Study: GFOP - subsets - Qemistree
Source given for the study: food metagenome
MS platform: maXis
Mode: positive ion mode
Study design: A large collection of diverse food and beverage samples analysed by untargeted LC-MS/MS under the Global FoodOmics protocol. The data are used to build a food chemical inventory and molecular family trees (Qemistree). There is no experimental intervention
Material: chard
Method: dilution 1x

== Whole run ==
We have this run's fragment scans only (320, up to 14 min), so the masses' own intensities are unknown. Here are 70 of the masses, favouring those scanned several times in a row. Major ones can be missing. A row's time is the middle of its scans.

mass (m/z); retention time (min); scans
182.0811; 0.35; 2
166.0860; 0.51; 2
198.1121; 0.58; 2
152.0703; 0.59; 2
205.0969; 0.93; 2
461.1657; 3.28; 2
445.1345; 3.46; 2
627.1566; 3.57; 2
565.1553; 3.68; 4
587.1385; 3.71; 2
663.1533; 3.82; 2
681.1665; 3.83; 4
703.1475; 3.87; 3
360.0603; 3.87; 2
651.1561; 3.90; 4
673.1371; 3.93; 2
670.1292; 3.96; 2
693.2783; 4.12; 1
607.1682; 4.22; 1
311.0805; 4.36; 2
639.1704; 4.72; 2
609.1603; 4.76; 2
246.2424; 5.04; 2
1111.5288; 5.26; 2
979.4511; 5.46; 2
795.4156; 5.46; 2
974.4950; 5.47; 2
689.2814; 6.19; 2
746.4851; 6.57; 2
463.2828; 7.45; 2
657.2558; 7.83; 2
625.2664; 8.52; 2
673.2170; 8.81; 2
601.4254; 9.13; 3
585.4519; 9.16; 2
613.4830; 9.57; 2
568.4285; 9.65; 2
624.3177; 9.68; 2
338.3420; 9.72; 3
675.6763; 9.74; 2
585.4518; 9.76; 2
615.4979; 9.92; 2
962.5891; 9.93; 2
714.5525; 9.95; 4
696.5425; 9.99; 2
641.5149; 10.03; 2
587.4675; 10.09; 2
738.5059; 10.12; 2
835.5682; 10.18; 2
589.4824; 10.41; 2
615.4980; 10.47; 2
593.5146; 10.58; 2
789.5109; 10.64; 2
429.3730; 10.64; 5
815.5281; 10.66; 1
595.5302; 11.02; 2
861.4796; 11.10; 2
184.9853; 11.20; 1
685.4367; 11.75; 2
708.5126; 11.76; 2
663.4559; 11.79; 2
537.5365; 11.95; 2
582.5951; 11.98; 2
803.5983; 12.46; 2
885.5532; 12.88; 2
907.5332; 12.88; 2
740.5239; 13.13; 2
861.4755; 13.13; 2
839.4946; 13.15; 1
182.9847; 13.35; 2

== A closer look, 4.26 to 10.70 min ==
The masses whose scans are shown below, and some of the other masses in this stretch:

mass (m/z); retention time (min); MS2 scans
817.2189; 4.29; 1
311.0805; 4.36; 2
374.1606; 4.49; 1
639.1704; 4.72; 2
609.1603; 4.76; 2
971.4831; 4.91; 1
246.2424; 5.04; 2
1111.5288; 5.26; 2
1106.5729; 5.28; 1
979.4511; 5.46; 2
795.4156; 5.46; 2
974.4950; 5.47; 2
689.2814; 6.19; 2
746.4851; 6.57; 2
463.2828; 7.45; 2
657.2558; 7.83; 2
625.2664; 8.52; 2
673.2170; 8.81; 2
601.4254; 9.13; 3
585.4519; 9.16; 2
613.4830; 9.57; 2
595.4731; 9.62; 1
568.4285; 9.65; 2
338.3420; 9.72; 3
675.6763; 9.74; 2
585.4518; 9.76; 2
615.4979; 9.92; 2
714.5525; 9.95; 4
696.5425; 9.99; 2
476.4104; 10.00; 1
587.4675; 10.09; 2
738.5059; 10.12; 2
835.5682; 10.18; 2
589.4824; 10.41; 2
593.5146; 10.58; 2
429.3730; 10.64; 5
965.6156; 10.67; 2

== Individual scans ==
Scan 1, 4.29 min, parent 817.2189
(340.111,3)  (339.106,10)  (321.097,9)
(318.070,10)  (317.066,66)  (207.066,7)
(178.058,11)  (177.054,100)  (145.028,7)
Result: [M+H]+ of C38H40O20; a weak lead is COc1cc(C=CC(=O)OCC2OC(OC3C(Oc4c(-c5ccc(O)c(OC)c5)oc5cc(O)cc(O)c5c4=O)OC(CO)C(O)C3O)C(O)C(O)C2O)ccc1O or something close to it. Estimated probability 0.53.
Assigned peaks: 339.106: C16H19O8+; 321.097: C16H17O7+; 317.066: C16H13O7+; 207.066: C11H11O4+; 177.054: C10H9O3+; 145.028: C9H5O2+
Possible structures for C38H40O20 [M+H]+ (probability): COc1cc(C=CC(=O)OCC2OC(OC3C(Oc4c(-c5ccc(O)c(OC)c5)oc5cc(O)cc(O)c5c4=O)OC(CO)C(O)C3O)C(O)C(O)C2O)ccc1O 0.17; COc1cc(C=CC(=O)OCC2OC(Oc3c(-c4ccc(O)c(OC)c4)oc4cc(O)cc(O)c4c3=O)C(OC3OC(CO)C(O)C(O)C3O)C(O)C2O)ccc1O (in silico) 0.03; COc1cc(C=CC(=O)OCC2OC(Oc3c(-c4ccc(O)c(OC)c4)oc4cc(OC5OC(CO)C(O)C(O)C5O)cc(O)c4c3=O)C(O)C(O)C2O)ccc1O (in silico) 0.03; something else 0.77

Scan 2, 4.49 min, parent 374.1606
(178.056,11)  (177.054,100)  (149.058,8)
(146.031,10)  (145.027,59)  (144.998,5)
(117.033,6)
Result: Tentative composition C20H24NO6+. This ion alone may not settle the call. Estimated probability 0.54.
Assigned peaks: 177.054: C10H9O3+; 117.033: C8H5O+

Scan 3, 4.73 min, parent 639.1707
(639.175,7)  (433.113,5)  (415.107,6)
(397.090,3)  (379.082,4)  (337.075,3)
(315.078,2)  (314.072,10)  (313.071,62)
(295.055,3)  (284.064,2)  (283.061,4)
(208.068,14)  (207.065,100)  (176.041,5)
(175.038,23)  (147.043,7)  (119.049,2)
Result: [M+H]+ of C32H30O14; a weak lead is COc1cc(C=CC(=O)OC2C(c3c(O)cc4oc(-c5ccc(O)cc5)cc(=O)c4c3O)OC(CO)C(O)C2O)cc(OC)c1O or something close to it. Estimated probability 0.53.
Assigned peaks: 639.175: C32H31O14+ precursor; 433.113: C21H21O10+; 313.071: C17H13O6+; 283.061: C16H11O5+; 207.065: C11H11O4+; 175.038: C10H7O3+; 147.043: C9H7O2+
Possible structures for C32H30O14 [M+H]+ (probability): COc1cc(C=CC(=O)OC2C(c3c(O)cc4oc(-c5ccc(O)cc5)cc(=O)c4c3O)OC(CO)C(O)C2O)cc(OC)c1O 0.35; COc1cc(C=CC(=O)Oc2cc3oc(-c4ccc(O)cc4)cc(=O)c3c(O)c2C2OC(CO)C(O)C(O)C2O)cc(OC)c1O 0.04; COc1cc(C=CC(=O)OCC2OC(c3c(O)cc4oc(-c5ccc(O)cc5)cc(=O)c4c3O)C(O)C(O)C2O)cc(OC)c1O (in silico) 0.03; something else 0.58

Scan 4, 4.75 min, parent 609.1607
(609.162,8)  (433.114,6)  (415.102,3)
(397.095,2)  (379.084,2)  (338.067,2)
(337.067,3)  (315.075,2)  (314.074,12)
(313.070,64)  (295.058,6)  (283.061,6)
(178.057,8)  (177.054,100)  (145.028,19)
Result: Likely formula C31H28O13 ([M+H]+, ion C31H29O13+). Estimated probability 1.00.
Assigned peaks: 609.162: C31H29O13+ precursor; 433.114: C21H21O10+; 313.070: C17H13O6+; 295.058: C17H11O5+; 283.061: C16H11O5+; 177.054: C10H9O3+; 145.028: C9H5O2+
Possible structures for C31H28O13 [M+H]+ (probability): COc1cc(C=CC(=O)OC2C(c3c(O)cc(O)c4c(=O)cc(-c5ccc(O)cc5)oc34)OC(CO)C(O)C2O)ccc1O 0.26; Vitexin 2''-O-(E)-ferulate, COc1cc(C=CC(=O)OC2C(c3c(O)cc4oc(-c5ccc(O)cc5)cc(=O)c4c3O)OC(CO)C(O)C2O)ccc1O 0.07; something else 0.67

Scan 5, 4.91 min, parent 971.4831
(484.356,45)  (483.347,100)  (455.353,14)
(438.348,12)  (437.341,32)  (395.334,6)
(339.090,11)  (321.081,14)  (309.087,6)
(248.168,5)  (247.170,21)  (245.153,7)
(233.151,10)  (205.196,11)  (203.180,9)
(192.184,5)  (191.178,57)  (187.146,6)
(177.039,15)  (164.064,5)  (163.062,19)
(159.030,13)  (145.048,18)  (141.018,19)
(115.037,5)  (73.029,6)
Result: [M+H]+ of C48H74O20; a weak lead is COC(=O)C1(C)CCC2(C(=O)OC3OC(CO)C(O)C(O)C3O)CCC3(C)C(=CCC4C5(C)CCC(OC6OC(C(=O)O)C(O)C(OC7OCC(O)C(O)C7O)C6O)C(C)(C)C5CCC43C)C2C1 or something close to it. Estimated probability 0.50.
Assigned peaks: 483.347: C31H47O4+; 455.353: C30H47O3+; 437.341: C30H45O2+; 339.090: C12H19O11+; 321.081: C12H17O10+; 247.170: C16H23O2+; 245.153: C16H21O2+; 205.196: C15H25+; 203.180: C15H23+; 191.178: C14H23+; 177.039: C6H9O6+; 145.048: C6H9O4+; 141.018: C6H5O4+; 73.029: C3H5O2+
Possible structures for C48H74O20 [M+H]+ (probability): COC(=O)C1(C)CCC2(C(=O)OC3OC(CO)C(O)C(O)C3O)CCC3(C)C(=CCC4C5(C)CCC(OC6OC(C(=O)O)C(O)C(OC7OCC(O)C(O)C7O)C6O)C(C)(C)C5CCC43C)C2C1 0.34; something else 0.66

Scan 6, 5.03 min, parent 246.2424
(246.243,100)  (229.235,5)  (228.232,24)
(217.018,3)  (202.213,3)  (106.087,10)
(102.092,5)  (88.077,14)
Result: Composition C14H32NO2+; not identified further. Estimated probability 1.00.
Assigned peaks: 246.243: C14H32NO2+ precursor; 228.232: C14H30NO+ loss of H2O

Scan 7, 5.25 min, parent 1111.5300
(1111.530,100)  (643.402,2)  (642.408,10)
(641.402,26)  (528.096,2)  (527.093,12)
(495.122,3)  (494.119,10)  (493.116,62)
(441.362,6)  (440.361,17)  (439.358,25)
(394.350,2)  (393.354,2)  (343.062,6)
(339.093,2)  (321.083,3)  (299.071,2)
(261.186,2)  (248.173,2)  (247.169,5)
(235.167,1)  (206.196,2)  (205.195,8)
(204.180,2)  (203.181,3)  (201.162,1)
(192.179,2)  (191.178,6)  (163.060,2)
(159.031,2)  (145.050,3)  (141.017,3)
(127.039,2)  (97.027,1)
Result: Likely formula C53H84O23 ([M+Na]+, ion C53H84NaO23+). Estimated probability 0.95.
Assigned peaks: 1111.530: C53H84NaO23+ precursor; 439.358: C30H47O2+; 321.083: C12H17O10+; 247.169: C16H23O2+; 205.195: C15H25+; 203.181: C15H23+; 145.050: C6H9O4+
Possible structures for C53H84O23 [M+Na]+ (probability): CC1(C)CCC2(C(=O)OC3OC(CO)C(O)C(O)C3O)CCC3(C)C(=CCC4C5(C)CCC(OC6OC(C(=O)O)C(O)C(OC7OC(CO)C(O)C(O)C7O)C6OC6OC(CO)C(O)C6O)C(C)(C)C5CCC43C)C2C1 0.14; CC1(C)CCC2(C(=O)OC3OC(CO)C(O)C(O)C3O)CCC3(C)C(=CCC4C5(C)CCC(OC6OC(C(=O)O)C(O)C(OC7OCC(O)C(O)C7O)C6OC6OC(CO)C(O)C(O)C6O)C(C)(C)C5CCC43C)C2C1 0.08; CC1(C)CCC2(C(=O)OC3OC(CO)C(O)C(O)C3O)CCC3(C)C(=CCC4C5(C)CCC(OC6OC(C(=O)O)C(O)C(O)C6OC6OC(CO)C(O)C(O)C6OC6OCC(O)C(O)C6O)C(C)(C)C5CCC43C)C2C1 0.06; Kalopanax-Saponin F, CC1(C)CCC2(C(=O)OC3OC(CO)C(O)C(O)C3O)CCC3(C)C(=CCC4C5(C)CCC(OC6OC(C(=O)O)C(O)C(OC7OC(CO)C(O)C(O)C7O)C6OC6OCC(O)C(O)C6O)C(C)(C)C5CCC43C)C2C1 0.06; Stipuleanoside r2, CC1(C)CCC2(C(=O)OC3OC(CO)C(O)C(O)C3O)CCC3(C)C(=CCC4C5(C)CCC(OC6OC(C(=O)O)C(OC7OC(CO)C(O)C7O)C(OC7OC(CO)C(O)C(O)C7O)C6O)C(C)(C)C5CCC43C)C2C1 0.04; something else 0.62

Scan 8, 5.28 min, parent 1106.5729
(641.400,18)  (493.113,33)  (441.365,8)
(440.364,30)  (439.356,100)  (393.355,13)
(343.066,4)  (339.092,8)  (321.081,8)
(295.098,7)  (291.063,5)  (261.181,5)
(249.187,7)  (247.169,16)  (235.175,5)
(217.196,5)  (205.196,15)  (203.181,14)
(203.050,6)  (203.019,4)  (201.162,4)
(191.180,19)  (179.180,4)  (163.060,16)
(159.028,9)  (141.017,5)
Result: Comes out with scan 7, and the two masses fit one molecule, C53H84O23, as [M+Na]+ there and [M+NH4]+ here. The ion is then C53H88NO23+.
Assigned peaks: 641.400: C38H57O8+; 493.113: C26H21O10+; 439.356: C30H47O2+; 343.066: C14H15O10+; 339.092: C12H19O11+; 321.081: C12H17O10+; 295.098: C18H15O4+; 291.063: C18H11O4+; 247.169: C16H23O2+; 217.196: C16H25+; 205.196: C15H25+; 203.019: C7H7O7+; 191.180: C14H23+; 179.180: C13H23+; 163.060: C6H11O5+; 159.028: C6H7O5+
Possible structures for C53H84O23 [M+NH4]+ (probability): CC1(C)CCC2(C(=O)OC3OC(CO)C(O)C(O)C3O)CCC3(C)C(=CCC4C5(C)CCC(OC6OC(C(=O)O)C(O)C(OC7OC(CO)C(O)C(O)C7O)C6OC6OC(CO)C(O)C6O)C(C)(C)C5CCC43C)C2C1 0.21; CC1(C)CCC2(C(=O)OC3OC(CO)C(O)C(O)C3O)CCC3(C)C(=CCC4C5(C)CCC(OC6OC(C(=O)O)C(O)C(O)C6OC6OC(CO)C(O)C(O)C6OC6OCC(O)C(O)C6O)C(C)(C)C5CCC43C)C2C1 0.13; Kalopanax-Saponin F, CC1(C)CCC2(C(=O)OC3OC(CO)C(O)C(O)C3O)CCC3(C)C(=CCC4C5(C)CCC(OC6OC(C(=O)O)C(O)C(OC7OC(CO)C(O)C(O)C7O)C6OC6OCC(O)C(O)C6O)C(C)(C)C5CCC43C)C2C1 0.09; Tarasaponin IV, CC1(C)CCC2(C(=O)OC3OC(CO)C(O)C(O)C3O)CCC3(C)C(=CCC4C5(C)CCC(OC6OC(C(=O)O)C(OC7OC(CO)C(O)C7O)C(O)C6OC6OC(CO)C(O)C(O)C6O)C(C)(C)C5CCC43C)C2C1 0.08; CC1(C)CCC2(C(=O)OC3OC(CO)C(O)C(O)C3O)CCC3(C)C(=CCC4C5(C)CCC(OC6OC(C(=O)O)C(O)C(OC7OCC(O)C(O)C7O)C6OC6OC(CO)C(O)C(O)C6O)C(C)(C)C5CCC43C)C2C1 0.07; something else 0.42

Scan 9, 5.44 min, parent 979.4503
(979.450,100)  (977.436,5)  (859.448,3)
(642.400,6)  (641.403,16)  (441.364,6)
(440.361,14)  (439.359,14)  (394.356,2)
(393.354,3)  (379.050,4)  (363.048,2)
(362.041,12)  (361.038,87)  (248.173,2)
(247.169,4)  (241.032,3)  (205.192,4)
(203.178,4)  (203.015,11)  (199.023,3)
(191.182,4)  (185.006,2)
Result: [M+Na]+ of C47H72O20; probably Betavulgaroside III, CC1(C)CCC2(C(=O)OC3OC(CO)C(O)C(O)C3O)CCC3(C)C(=CCC4C5(C)CCC(OC6OC(C(=O)O)C(O)C(OC(OCC(=O)O)C(O)C(=O)O)C6O)C(C)(C)C5CCC43C)C2C1 or a near isomer. Estimated probability 0.76.
Assigned peaks: 979.450: C47H72NaO20+ precursor; 439.359: C30H47O2+; 247.169: C16H23O2+; 203.015: C5H8NaO7+

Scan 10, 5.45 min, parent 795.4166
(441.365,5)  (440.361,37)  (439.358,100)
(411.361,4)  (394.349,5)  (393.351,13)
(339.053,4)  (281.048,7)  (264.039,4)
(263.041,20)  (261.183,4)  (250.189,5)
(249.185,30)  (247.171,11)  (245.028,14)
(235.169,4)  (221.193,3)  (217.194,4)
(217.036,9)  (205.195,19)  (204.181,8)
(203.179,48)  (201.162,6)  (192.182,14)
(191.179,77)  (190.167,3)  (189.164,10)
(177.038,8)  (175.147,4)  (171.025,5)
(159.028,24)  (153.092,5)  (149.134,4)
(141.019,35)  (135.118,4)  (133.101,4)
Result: [M+H]+ of C41H62O15; a weak lead is Betavulgaroside IV, CC1(C)CCC2(C(=O)O)CCC3(C)C(=CCC4C5(C)CCC(OC6OC(C(=O)O)C(O)C(OC(OCC(=O)O)C(O)C(=O)O)C6O)C(C)(C)C5CCC43C)C2C1 or something close to it. Estimated probability 0.51.
Assigned peaks: 439.358: C30H47O2+; 393.351: C29H45+; 339.053: C11H15O12+; 263.041: C9H11O9+; 261.183: C17H25O2+; 249.185: C16H25O2+; 247.171: C16H23O2+; 245.028: C9H9O8+; 235.169: C15H23O2+; 217.036: C8H9O7+; 205.195: C15H25+; 203.179: C15H23+; 201.162: C15H21+; 191.179: C14H23+; 189.164: C14H21+; 177.038: C6H9O6+; 159.028: C6H7O5+; 153.092: C9H13O2+; 149.134: C11H17+; 141.019: C6H5O4+; 135.118: C10H15+; 133.101: C10H13+

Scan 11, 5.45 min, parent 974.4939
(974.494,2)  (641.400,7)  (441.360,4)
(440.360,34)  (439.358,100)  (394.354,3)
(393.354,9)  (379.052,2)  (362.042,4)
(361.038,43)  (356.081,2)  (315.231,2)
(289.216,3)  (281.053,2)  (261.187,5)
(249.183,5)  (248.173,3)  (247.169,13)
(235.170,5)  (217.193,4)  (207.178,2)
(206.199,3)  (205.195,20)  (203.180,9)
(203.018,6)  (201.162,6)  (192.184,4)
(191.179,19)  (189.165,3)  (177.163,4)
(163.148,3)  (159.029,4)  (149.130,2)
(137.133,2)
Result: Elutes with scan 9, and together they fit one molecule, C47H72O20, as [M+Na]+ there and [M+NH4]+ here. Betavulgaroside III, CC1(C)CCC2(C(=O)OC3OC(CO)C(O)C(O)C3O)CCC3(C)C(=CCC4C5(C)CCC(OC6OC(C(=O)O)C(O)C(OC(OCC(=O)O)C(O)C(=O)O)C6O)C(C)(C)C5CCC43C)C2C1 or a close isomer (C47H72O20, [M+NH4]+). Estimated probability 0.92.
Assigned peaks: 974.494: C47H76NO20+ precursor; 641.400: C38H57O8+; 439.358: C30H47O2+; 393.354: C29H45+; 361.038: C13H13O12+; 261.187: C17H25O2+; 249.183: C16H25O2+; 247.169: C16H23O2+; 235.170: C15H23O2+; 205.195: C15H25+; 203.180: C15H23+; 203.018: C7H7O7+; 201.162: C15H21+; 191.179: C14H23+; 177.163: C13H21+; 159.029: C6H7O5+
Possible structures for C47H72O20 [M+NH4]+ (probability): Betavulgaroside III, CC1(C)CCC2(C(=O)OC3OC(CO)C(O)C(O)C3O)CCC3(C)C(=CCC4C5(C)CCC(OC6OC(C(=O)O)C(O)C(OC(OCC(=O)O)C(O)C(=O)O)C6O)C(C)(C)C5CCC43C)C2C1 0.45; something else 0.55

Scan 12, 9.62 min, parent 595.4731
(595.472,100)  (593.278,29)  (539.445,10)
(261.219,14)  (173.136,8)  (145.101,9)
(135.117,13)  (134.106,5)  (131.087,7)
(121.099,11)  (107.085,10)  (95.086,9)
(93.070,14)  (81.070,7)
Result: Tentative composition C39H63O4+. Estimated probability 0.80.
Assigned peaks: 595.472: C39H63O4+ precursor; 539.445: C36H59O3+ loss of C3H4O; 261.219: C18H29O+; 145.101: C11H13+; 135.117: C10H15+; 107.085: C8H11+; 95.086: C7H11+; 93.070: C7H9+; 81.070: C6H9+

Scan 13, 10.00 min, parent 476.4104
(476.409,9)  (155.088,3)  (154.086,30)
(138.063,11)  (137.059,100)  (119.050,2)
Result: Tentative composition C30H54NO3+. Estimated probability 0.86. Class: Phenols.
Assigned peaks: 476.409: C30H54NO3+ precursor; 154.086: C8H12NO2+; 137.059: C8H9O2+

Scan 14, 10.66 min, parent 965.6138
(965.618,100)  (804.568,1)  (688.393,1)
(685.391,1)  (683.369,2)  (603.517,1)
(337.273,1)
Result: Tentative composition C53H90O13P+. Estimated probability 0.53.
Assigned peaks: 965.618: C53H90O13P+ precursor; 337.273: C21H37O3+

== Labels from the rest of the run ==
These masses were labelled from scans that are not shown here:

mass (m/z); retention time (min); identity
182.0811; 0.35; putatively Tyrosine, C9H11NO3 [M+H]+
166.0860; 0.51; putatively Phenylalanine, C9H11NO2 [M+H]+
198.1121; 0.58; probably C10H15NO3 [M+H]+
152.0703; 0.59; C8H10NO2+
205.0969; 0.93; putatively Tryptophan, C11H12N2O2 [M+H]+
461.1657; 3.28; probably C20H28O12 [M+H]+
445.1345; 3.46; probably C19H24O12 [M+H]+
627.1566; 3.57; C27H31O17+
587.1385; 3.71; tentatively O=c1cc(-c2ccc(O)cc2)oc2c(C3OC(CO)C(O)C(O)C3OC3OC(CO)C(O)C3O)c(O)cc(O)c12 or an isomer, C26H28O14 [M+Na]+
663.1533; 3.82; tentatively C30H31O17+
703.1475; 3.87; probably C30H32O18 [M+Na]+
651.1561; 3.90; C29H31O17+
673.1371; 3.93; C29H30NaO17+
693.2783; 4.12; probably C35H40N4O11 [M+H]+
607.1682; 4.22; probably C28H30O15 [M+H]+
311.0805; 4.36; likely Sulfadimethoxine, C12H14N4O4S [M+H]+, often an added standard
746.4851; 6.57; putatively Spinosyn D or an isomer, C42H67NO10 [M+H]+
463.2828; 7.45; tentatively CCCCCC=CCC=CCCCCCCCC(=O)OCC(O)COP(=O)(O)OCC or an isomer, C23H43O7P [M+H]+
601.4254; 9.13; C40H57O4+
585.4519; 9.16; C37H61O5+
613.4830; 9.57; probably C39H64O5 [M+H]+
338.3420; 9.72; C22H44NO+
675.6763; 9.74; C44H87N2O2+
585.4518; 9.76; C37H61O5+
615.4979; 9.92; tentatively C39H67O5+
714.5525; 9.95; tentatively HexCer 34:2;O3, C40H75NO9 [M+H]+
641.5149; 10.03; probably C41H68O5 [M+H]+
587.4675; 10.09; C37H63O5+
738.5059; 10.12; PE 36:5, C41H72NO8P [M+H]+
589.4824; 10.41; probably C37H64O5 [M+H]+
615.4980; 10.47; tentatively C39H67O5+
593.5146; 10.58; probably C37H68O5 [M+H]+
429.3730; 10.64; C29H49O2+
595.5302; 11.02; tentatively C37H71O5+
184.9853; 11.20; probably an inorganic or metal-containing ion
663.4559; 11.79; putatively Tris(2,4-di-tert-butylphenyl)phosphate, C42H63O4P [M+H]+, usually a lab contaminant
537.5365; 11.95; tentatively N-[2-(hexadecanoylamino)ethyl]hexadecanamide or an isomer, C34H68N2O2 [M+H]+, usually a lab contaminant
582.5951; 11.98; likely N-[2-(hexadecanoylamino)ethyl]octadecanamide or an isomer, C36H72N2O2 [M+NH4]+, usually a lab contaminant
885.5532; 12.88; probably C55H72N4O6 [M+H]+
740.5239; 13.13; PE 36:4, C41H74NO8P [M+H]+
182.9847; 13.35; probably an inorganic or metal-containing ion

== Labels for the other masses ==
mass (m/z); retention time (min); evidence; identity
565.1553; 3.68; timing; probably [M+H]+ of the molecule that gives 587.1385 (C26H28O14)
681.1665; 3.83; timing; probably [M+H]+ of the molecule that gives 703.1475 (C30H32O18)
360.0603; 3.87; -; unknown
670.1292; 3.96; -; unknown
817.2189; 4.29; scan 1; tentatively COc1cc(C=CC(=O)OCC2OC(OC3C(Oc4c(-c5ccc(O)c(OC)c5)oc5cc(O)cc(O)c5c4=O)OC(CO)C(O)C3O)C(O)C(O)C2O)ccc1O or an isomer, C38H40O20 [M+H]+
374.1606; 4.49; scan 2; tentatively C20H24NO6+
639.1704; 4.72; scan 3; tentatively COc1cc(C=CC(=O)OC2C(c3c(O)cc4oc(-c5ccc(O)cc5)cc(=O)c4c3O)OC(CO)C(O)C2O)cc(OC)c1O or an isomer, C32H30O14 [M+H]+
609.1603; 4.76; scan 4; probably C31H28O13 [M+H]+
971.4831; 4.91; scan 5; tentatively COC(=O)C1(C)CCC2(C(=O)OC3OC(CO)C(O)C(O)C3O)CCC3(C)C(=CCC4C5(C)CCC(OC6OC(C(=O)O)C(O)C(OC7OCC(O)C(O)C7O)C6O)C(C)(C)C5CCC43C)C2C1 or an isomer, C48H74O20 [M+H]+
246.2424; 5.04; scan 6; C14H32NO2+
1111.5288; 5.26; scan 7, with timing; probably [M+Na]+ of the molecule that gives 1106.5729 (C53H84O23)
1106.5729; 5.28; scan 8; probably C53H84O23 [M+NH4]+
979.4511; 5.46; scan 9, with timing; probably [M+Na]+ of the molecule that gives 974.4950 (Betavulgaroside III or an isomer)
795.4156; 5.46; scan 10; tentatively Betavulgaroside IV or an isomer, C41H62O15 [M+H]+
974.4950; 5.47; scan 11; Betavulgaroside III or an isomer, C47H72O20 [M+NH4]+
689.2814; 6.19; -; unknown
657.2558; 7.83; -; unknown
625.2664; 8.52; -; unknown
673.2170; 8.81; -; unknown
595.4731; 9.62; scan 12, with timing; probably [M+H-H2O]+ of the molecule that gives 613.4830 (C39H64O5)
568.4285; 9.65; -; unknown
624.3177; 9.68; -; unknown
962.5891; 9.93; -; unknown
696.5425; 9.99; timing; probably [M+H-H2O]+ of the molecule that gives 714.5525 (tentatively HexCer 34:2;O3)
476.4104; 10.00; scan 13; tentatively C30H54NO3+
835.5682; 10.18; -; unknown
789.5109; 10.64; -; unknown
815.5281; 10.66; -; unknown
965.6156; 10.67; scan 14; tentatively C53H90O13P+
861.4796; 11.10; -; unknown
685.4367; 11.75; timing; probably [M+Na]+ of the molecule that gives 663.4559 (putatively Tris(2,4-di-tert-butylphenyl)phosphate), usually a lab contaminant
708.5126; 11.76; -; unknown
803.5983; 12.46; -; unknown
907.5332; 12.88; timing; probably [M+Na]+ of the molecule that gives 885.5532 (C55H72N4O6)
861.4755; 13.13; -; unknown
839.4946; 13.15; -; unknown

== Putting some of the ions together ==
- At 3.71 min, 2 masses probably come from one molecule, tentatively O=c1cc(-c2ccc(O)cc2)oc2c(C3OC(CO)C(O)C(O)C3OC3OC(CO)C(O)C3O)c(O)cc(O)c12 or an isomer (C26H28O14): 587.1385 [M+Na]+ and 565.1553 [M+H]+.
- At 3.87 min, 2 masses probably come from one molecule, C30H32O18: 703.1475 [M+Na]+ and 681.1665 [M+H]+.
- At 5.28 min, 2 masses probably come from one molecule, C53H84O23: 1106.5729 [M+NH4]+ and 1111.5288 [M+Na]+.
- At 5.47 min, 2 masses probably come from one molecule, Betavulgaroside III or an isomer (C47H72O20): 974.4950 [M+NH4]+ and 979.4511 [M+Na]+.
- At 9.57 min, 2 masses probably come from one molecule, C39H64O5: 613.4830 [M+H]+ and 595.4731 [M+H-H2O]+.
- At 9.95 min, 2 masses probably come from one molecule, tentatively HexCer 34:2;O3 (C40H75NO9): 714.5525 [M+H]+ and 696.5425 [M+H-H2O]+.
- At 11.79 min, 2 masses probably come from one molecule, putatively Tris(2,4-di-tert-butylphenyl)phosphate (C42H63O4P), usually a lab contaminant: 663.4559 [M+H]+ and 685.4367 [M+Na]+.
- At 12.88 min, 2 masses probably come from one molecule, C55H72N4O6: 885.5532 [M+H]+ and 907.5332 [M+Na]+.